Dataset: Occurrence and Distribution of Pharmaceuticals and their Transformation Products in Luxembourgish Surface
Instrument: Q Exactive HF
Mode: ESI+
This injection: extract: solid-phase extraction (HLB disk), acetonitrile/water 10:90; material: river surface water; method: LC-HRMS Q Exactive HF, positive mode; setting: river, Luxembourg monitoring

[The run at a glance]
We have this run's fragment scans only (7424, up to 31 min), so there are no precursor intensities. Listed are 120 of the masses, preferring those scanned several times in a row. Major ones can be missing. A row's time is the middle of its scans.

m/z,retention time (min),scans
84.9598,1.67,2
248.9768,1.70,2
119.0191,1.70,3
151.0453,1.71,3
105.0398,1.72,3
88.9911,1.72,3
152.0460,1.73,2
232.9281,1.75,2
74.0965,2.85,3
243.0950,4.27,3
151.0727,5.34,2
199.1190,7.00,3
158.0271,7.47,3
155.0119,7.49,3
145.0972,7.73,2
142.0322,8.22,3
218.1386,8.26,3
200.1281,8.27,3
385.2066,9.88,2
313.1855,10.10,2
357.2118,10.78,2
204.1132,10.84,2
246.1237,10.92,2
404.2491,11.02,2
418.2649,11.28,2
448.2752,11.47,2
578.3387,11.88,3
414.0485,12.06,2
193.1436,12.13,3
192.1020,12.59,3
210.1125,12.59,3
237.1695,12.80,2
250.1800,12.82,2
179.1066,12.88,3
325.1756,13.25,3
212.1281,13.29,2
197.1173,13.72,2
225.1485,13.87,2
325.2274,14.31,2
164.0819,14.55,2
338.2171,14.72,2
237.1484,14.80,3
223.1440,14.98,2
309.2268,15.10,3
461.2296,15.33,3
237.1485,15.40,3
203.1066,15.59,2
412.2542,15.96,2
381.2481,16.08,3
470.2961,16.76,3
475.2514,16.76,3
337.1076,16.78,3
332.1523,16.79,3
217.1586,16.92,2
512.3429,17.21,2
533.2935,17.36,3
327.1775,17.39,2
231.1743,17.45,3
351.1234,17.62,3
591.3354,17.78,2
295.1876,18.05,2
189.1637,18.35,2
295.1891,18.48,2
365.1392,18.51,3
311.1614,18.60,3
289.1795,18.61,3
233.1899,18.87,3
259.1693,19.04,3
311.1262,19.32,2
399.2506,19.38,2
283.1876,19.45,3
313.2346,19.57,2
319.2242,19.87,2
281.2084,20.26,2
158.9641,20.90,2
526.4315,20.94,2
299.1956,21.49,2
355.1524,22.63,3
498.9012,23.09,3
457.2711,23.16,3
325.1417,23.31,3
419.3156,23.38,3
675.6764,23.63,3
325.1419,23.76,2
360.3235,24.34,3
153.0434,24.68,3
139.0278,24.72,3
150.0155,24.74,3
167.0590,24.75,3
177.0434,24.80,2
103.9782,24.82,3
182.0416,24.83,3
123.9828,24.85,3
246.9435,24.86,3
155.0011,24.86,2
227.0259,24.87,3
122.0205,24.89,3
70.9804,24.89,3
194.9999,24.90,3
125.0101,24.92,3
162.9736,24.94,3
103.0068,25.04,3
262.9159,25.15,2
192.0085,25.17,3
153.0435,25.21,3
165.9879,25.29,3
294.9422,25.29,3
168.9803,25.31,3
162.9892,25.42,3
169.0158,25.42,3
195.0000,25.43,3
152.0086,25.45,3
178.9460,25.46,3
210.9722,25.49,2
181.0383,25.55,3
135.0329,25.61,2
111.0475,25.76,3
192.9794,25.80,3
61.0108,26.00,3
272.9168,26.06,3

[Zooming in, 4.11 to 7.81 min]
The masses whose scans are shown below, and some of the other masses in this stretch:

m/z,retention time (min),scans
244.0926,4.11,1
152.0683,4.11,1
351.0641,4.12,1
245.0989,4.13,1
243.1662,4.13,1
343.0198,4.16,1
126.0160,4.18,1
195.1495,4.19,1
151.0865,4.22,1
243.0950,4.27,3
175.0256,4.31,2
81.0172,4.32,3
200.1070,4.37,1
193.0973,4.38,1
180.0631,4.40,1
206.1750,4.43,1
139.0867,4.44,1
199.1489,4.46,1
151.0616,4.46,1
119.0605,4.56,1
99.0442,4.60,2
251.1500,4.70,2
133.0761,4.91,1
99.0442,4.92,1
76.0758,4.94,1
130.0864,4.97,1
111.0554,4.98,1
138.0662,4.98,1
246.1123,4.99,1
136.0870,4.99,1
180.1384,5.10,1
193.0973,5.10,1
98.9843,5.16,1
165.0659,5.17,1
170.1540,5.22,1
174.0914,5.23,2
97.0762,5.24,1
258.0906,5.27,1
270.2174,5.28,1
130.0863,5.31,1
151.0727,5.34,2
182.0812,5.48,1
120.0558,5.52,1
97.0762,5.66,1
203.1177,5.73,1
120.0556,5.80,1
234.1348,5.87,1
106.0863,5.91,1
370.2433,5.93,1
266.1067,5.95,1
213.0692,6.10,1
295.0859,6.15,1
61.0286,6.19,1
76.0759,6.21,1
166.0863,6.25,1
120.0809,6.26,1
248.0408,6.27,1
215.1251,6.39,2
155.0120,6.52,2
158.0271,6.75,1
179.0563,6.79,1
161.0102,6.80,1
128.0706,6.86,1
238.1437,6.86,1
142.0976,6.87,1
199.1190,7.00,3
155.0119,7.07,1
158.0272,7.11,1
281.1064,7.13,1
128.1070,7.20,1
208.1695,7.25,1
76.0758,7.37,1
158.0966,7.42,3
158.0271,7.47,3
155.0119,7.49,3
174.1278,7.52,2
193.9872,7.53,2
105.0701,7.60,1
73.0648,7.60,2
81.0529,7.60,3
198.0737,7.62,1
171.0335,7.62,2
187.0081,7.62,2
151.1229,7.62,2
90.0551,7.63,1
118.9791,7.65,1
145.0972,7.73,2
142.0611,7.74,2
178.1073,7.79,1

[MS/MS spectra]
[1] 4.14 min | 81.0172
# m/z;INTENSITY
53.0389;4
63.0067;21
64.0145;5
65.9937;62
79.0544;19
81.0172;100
Precursor loses H2O to 63.0067. No formula scored well. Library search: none.

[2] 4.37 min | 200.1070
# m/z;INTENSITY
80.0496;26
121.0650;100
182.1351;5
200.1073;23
Ion C13H14NO+, likely [M]+ of C13H14NO; structure open. (p = 0.71).
Structure candidates for C13H13NO [M]+, most likely first:
  4-(2-pyridin-1-ium-1-ylethyl)phenolate, [O-]c1ccc(CC[n+]2ccccc2)cc1 (0.16)
  something else (0.84)
Peaks:
  80.0496: C5H6N+ (C8H8O lost)
  121.0650: C8H9O+ (C5H5N lost)
  200.1073: precursor

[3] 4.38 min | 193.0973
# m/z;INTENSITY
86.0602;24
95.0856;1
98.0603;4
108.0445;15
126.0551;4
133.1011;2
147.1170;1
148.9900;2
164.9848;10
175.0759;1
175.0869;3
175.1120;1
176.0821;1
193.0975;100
Ion formula C10H13N2O2+; adduct and structure open. (p = 0.99).
Peaks:
  86.0602: C4H8NO+ (C6H5NO lost)
  95.0856: C7H11+ (C3H2N2O2 lost)
  98.0603: C5H8NO+ (C5H5NO lost)
  108.0445: C6H6NO+ (C4H7NO lost)
  126.0551: C6H8NO2+ (C4H5N lost)
  175.0869: C10H11N2O+ (H2O lost)
  193.0975: precursor

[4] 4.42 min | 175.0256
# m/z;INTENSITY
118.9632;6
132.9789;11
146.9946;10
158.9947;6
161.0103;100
Likely calcium adduct ion: CaC3H12O4Na+. (p = 0.62)

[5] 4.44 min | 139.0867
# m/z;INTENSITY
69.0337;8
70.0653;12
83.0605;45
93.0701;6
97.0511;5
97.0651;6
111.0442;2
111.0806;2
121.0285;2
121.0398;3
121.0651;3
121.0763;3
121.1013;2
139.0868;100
Ion formula C7H11N2O+; adduct and structure open. (p = 1.00).
Peaks:
  69.0337: C4H5O+ (C3H6N2 lost)
  70.0653: C4H8N+ (C3H3NO lost)
  83.0605: C4H7N2+ (C3H4O lost)
  97.0651: C6H9O+ (CH2N2 lost)
  121.0763: C7H9N2+ (H2O lost)
  139.0868: precursor

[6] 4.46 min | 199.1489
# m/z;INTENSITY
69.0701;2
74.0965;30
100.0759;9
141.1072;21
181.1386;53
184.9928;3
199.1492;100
Ion formula probably C15H19+. The call may need more than this one scan.

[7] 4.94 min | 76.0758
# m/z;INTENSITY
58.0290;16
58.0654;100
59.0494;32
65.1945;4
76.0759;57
Ion C3H10NO+, likely [M+H]+ of C3H9NO; structure open. (p = 0.97).
Structure candidates for C3H9NO [M+H]+, most likely first:
  Alaninol, CC(N)CO (0.34)
  3-Amino-1-propanol, NCCCO (0.06)
  1-Amino-2-propanol, CC(O)CN (0.04)
  something else (0.56)
Peaks:
  58.0654: C3H8N+ (H2O lost)
  59.0494: C3H7O+ (NH3 lost)
  76.0759: precursor

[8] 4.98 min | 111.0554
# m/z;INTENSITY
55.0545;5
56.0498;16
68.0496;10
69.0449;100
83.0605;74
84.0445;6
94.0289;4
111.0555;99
Ion formula C5H7N2O+; adduct and structure open. (p = 1.00).
Peaks:
  55.0545: C4H7+ (CN2O lost)
  56.0498: C3H6N+ (C2HNO lost)
  68.0496: C4H6N+ (HNCO lost)
  69.0449: C3H5N2+ (C2H2O lost)
  83.0605: C4H7N2+ (CO lost)
  84.0445: C4H6NO+ (HCN lost)
  94.0289: C5H4NO+ (NH3 lost)
  111.0555: precursor

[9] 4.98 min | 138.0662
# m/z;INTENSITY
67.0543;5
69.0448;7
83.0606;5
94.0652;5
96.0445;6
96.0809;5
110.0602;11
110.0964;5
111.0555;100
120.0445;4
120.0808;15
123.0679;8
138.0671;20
Ion formula C6H8N3O+; adduct and structure open. (p = 1.00).
Peaks:
  67.0543: C5H7+ (CHN3O lost)
  69.0448: C3H5N2+ (C3H3NO lost)
  83.0606: C4H7N2+ (C2HNO lost)
  96.0445: C5H6NO+ (CH2N2 lost)
  111.0555: C5H7N2O+ (HCN lost)
  138.0671: precursor

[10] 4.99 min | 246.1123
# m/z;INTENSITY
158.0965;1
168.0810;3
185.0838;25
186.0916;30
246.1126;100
Ion formula C14H16NO3+; adduct and structure open. (p = 0.99).
Peaks:
  158.0965: C11H12N+ (C3H4O3 lost)
  168.0810: C12H10N+ (C2H6O3 lost)
  185.0838: C12H11NO+•
  186.0916: C12H12NO+ (C2H4O2 lost)
  246.1126: precursor

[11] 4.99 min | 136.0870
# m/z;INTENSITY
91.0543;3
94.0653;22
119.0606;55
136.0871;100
Ion C7H10N3+, likely [M+H]+ of C7H9N3; structure open. (p = 0.98).
Structure candidates for C7H9N3 [M+H]+, most likely first:
  2-phenylguanidine, NC(N)=Nc1ccccc1 (0.14)
  4-aminobenzenecarboximidamide, N=C(N)c1ccc(N)cc1 (0.11)
  something else (0.75)
Peaks:
  94.0653: C6H8N+ (CH2N2 lost)
  119.0606: C7H7N2+ (NH3 lost)
  136.0871: precursor

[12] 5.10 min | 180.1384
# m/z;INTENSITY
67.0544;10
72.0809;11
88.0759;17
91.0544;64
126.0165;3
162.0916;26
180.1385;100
Ion formula C11H18NO+; adduct and structure open. (p = 1.00).
Peaks:
  67.0544: C5H7+ (C6H11NO lost)
  72.0809: C4H10N+ (C7H8O lost)
  88.0759: C4H10NO+ (C7H8 lost)
  91.0544: C7H7+ (C4H11NO lost)
  180.1385: precursor

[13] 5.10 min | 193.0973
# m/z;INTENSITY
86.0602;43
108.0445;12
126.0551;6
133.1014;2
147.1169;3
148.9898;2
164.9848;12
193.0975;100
Ion formula C10H13N2O2+; adduct and structure open. (p = 0.99).
Peaks:
  86.0602: C4H8NO+ (C6H5NO lost)
  108.0445: C6H6NO+ (C4H7NO lost)
  126.0551: C6H8NO2+ (C4H5N lost)
  193.0975: precursor

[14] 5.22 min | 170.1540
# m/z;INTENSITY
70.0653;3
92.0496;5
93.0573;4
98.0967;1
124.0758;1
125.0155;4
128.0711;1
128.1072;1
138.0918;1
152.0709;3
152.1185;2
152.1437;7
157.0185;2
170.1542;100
Ion C10H20NO+, likely [M+H]+ of C10H19NO; structure open.

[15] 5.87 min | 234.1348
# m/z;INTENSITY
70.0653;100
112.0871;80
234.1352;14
Ion C11H16N5O+, likely [M+H]+ of C11H15N5O; structure open. (p = 0.81).
Peaks:
  70.0653: C4H8N+ (C7H8N4O lost)
  112.0871: C5H10N3+ (C6H6N2O lost)
  234.1352: precursor

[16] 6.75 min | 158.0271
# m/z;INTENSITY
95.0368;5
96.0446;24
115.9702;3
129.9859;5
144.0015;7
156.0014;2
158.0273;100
Small ions: 96.0446 C5H6NO+. Ranked ion formulas (unconfirmed): C6H8NO2S+ 0.25. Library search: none.

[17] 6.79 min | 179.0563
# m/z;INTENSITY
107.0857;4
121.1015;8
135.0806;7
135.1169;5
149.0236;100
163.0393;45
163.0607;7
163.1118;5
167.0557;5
No formula scored well. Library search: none.

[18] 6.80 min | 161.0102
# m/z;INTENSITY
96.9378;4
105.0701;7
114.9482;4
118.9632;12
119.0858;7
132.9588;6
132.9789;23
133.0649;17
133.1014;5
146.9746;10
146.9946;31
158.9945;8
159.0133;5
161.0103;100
Precursor loses C2H4 to 132.9789, C3H6 to 118.9632. No formula scored well. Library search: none.

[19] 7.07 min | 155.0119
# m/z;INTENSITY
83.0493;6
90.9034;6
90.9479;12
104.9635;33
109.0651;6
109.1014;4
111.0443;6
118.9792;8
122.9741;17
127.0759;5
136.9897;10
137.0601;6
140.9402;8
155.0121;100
Likely iron adduct ion: FeCH11N2O3+. (p = 0.97)

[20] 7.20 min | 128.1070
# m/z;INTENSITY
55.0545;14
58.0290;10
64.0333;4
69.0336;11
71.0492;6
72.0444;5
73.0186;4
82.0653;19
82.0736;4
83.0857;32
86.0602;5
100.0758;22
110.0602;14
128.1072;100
Ion C7H14NO+, likely [M+H]+ of C7H13NO; structure open. (p = 0.82).
Peaks:
  55.0545: C4H7+ (C3H7NO lost)
  58.0290: C2H4NO+ (C5H10 lost)
  69.0336: C4H5O+ (C3H9N lost)
  71.0492: C4H7O+ (C3H7N lost)
  72.0444: C3H6NO+ (C4H8 lost)
  82.0653: C5H8N+ (C2H6O lost)
  83.0857: C6H11+ (CH3NO lost)
  86.0602: C4H8NO+ (C3H6 lost)
  100.0758: C5H10NO+ (C2H4 lost)
  128.1072: precursor

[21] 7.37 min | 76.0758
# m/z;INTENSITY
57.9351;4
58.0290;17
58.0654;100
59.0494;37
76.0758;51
Ion C3H10NO+, likely [M+H]+ of C3H9NO; structure open. (p = 0.98).
Structure candidates for C3H9NO [M+H]+, most likely first:
  Alaninol, CC(N)CO (0.34)
  3-Amino-1-propanol, NCCCO (0.06)
  1-Amino-2-propanol, CC(O)CN (0.04)
  something else (0.56)
Peaks:
  58.0654: C3H8N+ (H2O lost)
  59.0494: C3H7O+ (NH3 lost)
  76.0758: precursor

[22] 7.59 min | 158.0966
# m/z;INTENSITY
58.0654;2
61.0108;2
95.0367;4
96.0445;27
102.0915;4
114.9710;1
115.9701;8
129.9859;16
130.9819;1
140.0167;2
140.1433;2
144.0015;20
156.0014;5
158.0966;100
Ion formula probably C11H12N+. The call may need more than this one scan.

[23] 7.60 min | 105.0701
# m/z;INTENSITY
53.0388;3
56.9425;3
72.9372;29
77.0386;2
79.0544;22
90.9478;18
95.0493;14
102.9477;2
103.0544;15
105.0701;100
Ion formula probably C8H9+.

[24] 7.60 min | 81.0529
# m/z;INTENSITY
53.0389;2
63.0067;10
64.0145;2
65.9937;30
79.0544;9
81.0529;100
Ion formula probably C5H6N+. What was isolated is the M+1 isotope of that ion.

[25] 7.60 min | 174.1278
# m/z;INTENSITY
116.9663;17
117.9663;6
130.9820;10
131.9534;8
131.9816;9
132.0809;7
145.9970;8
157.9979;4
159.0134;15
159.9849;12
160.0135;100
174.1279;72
Ion formula probably C12H16N+. This ion alone may not settle the call. Some main peaks are unassigned, so the spectrum may be mixed.

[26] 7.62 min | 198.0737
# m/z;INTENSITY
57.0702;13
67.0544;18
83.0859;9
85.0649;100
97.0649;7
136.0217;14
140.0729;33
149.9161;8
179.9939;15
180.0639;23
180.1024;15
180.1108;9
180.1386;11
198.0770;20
Ion formula probably C7H13NNaO4+. (p = 0.59).
Peaks:
  57.0702: C4H9+ (C3H4NNaO4 lost)
  67.0544: C5H7+ (C2H6NNaO4 lost)
  83.0859: C6H11+ (CH2NNaO4 lost)
  85.0649: C5H9O+ (C2H4NNaO3 lost)
  97.0649: C6H9O+ (CH4NNaO3 lost)
  180.0639: C7H11NNaO3+ (H2O lost)

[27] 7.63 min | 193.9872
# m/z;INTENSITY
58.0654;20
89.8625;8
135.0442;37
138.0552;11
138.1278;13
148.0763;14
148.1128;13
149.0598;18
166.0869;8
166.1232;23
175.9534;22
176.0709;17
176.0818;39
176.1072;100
No formula scored well. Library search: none.

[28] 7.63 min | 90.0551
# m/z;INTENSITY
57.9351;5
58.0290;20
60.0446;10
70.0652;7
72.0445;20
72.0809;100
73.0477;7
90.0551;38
Ion formula C3H8NO2+; adduct and structure open.

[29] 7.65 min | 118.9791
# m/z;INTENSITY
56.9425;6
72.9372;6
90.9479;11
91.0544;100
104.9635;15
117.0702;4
Precursor loses C2H4 to 90.9479. No formula scored well. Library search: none.

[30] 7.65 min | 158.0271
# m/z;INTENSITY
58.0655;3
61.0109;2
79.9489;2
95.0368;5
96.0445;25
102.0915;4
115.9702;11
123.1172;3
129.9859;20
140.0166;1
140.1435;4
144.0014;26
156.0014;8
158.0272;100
Small ions: 96.0445 C5H6NO+. No formula scored well. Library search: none.

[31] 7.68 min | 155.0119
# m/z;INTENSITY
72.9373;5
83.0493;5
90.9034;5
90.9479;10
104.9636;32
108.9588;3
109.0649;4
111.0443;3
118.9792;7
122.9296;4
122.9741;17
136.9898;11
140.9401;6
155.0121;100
Likely iron adduct ion: FeCH11N2O3+. (p = 0.97)

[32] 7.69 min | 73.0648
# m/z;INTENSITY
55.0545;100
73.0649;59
Ion C4H9O+, likely [M+H]+ of C4H8O; structure open. (p = 0.95).
Structure candidates for C4H8O [M+H]+, most likely first:
  Butanone, CCC(C)=O (0.47)
  2-methylpropanal, CC(C)C=O (0.11)
  something else (0.42)
Peaks:
  55.0545: C4H7+ (H2O lost)
  73.0649: precursor

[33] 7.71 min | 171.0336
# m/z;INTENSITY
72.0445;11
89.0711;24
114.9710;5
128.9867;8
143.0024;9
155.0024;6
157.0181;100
Likely calcium adduct ion: CaC7H10NNa+. (p = 0.72)

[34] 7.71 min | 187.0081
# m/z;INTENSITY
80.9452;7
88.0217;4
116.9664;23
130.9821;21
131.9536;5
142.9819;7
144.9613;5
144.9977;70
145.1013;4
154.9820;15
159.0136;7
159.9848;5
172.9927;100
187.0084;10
Precursor loses CH4O to 154.9820, C2H2O to 144.9977. No formula scored well. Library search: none.

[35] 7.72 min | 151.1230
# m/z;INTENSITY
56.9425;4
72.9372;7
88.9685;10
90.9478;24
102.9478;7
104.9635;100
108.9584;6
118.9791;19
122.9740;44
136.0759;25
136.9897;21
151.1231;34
Ion formula probably C9H15N2+. This ion alone may not settle the call. Some main peaks are unassigned, so the spectrum may be mixed.

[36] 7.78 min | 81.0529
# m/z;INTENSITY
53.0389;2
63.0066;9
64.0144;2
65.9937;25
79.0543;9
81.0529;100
Ion formula probably C5H6N+. What was isolated is the M+1 isotope of that ion.

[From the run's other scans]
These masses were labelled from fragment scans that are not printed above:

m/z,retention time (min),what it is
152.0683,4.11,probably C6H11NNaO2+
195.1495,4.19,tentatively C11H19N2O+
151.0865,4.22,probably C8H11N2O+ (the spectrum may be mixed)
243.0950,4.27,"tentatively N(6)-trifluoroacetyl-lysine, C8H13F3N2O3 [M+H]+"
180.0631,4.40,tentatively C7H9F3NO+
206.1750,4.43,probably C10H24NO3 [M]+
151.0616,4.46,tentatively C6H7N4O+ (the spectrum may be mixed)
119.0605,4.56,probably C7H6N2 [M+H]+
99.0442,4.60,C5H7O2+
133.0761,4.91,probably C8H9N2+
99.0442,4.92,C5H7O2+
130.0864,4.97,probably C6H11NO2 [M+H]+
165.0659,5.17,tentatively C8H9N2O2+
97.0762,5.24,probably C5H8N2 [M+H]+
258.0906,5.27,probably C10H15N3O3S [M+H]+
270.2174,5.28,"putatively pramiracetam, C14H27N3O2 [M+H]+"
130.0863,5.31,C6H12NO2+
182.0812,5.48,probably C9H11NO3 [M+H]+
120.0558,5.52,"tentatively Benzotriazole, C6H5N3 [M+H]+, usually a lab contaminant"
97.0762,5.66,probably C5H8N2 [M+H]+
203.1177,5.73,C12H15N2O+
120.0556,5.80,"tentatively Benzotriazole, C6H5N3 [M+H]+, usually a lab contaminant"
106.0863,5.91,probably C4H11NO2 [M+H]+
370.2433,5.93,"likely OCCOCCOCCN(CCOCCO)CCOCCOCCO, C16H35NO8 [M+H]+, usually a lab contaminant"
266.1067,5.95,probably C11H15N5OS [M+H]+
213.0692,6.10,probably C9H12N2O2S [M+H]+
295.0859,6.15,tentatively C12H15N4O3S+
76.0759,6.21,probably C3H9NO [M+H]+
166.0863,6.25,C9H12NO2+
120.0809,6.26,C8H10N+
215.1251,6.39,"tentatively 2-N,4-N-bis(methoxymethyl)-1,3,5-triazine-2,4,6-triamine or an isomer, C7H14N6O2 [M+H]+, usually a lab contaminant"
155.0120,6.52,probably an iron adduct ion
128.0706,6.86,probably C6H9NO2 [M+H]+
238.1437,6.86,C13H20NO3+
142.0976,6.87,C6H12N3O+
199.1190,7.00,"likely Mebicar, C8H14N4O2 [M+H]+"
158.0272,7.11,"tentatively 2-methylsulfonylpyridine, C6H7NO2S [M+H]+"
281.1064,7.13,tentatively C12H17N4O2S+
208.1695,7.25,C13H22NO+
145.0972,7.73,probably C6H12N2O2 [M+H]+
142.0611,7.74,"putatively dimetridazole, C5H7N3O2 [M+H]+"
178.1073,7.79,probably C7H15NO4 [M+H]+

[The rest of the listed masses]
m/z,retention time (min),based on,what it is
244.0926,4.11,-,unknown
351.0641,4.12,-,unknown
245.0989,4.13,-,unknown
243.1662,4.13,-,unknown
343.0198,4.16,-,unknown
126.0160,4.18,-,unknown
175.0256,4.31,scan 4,probably a calcium adduct ion
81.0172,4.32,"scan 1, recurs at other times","unknown (perhaps background, or a peak's tail)"
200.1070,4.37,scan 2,probably C13H14NO [M]+
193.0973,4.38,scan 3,C10H13N2O2+
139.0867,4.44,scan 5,C7H11N2O+
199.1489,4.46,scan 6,tentatively C15H19+
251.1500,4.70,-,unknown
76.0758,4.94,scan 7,probably C3H9NO [M+H]+
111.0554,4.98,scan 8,C5H7N2O+
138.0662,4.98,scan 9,C6H8N3O+
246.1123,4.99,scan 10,C14H16NO3+
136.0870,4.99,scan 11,probably C7H9N3 [M+H]+
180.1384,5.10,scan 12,C11H18NO+
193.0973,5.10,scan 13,C10H13N2O2+
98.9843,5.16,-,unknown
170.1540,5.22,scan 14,probably C10H19NO [M+H]+
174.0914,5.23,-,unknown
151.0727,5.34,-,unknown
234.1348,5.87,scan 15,probably C11H15N5O [M+H]+
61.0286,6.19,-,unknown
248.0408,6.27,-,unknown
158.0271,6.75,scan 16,unknown
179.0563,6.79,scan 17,unknown
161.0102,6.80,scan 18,unknown
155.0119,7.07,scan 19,probably an iron adduct ion
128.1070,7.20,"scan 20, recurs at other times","probably C7H13NO [M+H]+ (perhaps background, or a peak's tail)"
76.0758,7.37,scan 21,probably C3H9NO [M+H]+
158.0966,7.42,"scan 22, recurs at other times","tentatively C11H12N+ (perhaps background, or a peak's tail)"
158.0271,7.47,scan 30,unknown
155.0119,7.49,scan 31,probably an iron adduct ion
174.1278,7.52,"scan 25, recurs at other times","tentatively C12H16N+ (the spectrum may be mixed) (perhaps background, or a peak's tail)"
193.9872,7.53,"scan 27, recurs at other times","unknown (perhaps background, or a peak's tail)"
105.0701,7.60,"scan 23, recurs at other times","tentatively C8H9+ (perhaps background, or a peak's tail)"
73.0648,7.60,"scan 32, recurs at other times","probably C4H8O [M+H]+ (perhaps background, or a peak's tail)"
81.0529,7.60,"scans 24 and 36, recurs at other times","perhaps an isotope peak of C5H6N+ (perhaps background, or a peak's tail)"
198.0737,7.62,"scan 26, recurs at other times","tentatively C7H13NNaO4+ (perhaps background, or a peak's tail)"
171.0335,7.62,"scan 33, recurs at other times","probably a calcium adduct ion (perhaps background, or a peak's tail)"
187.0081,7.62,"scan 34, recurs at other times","unknown (perhaps background, or a peak's tail)"
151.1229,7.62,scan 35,tentatively C9H15N2+ (the spectrum may be mixed)
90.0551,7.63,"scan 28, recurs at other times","probably C3H8NO2+ (perhaps background, or a peak's tail)"
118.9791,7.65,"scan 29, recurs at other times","unknown (perhaps background, or a peak's tail)"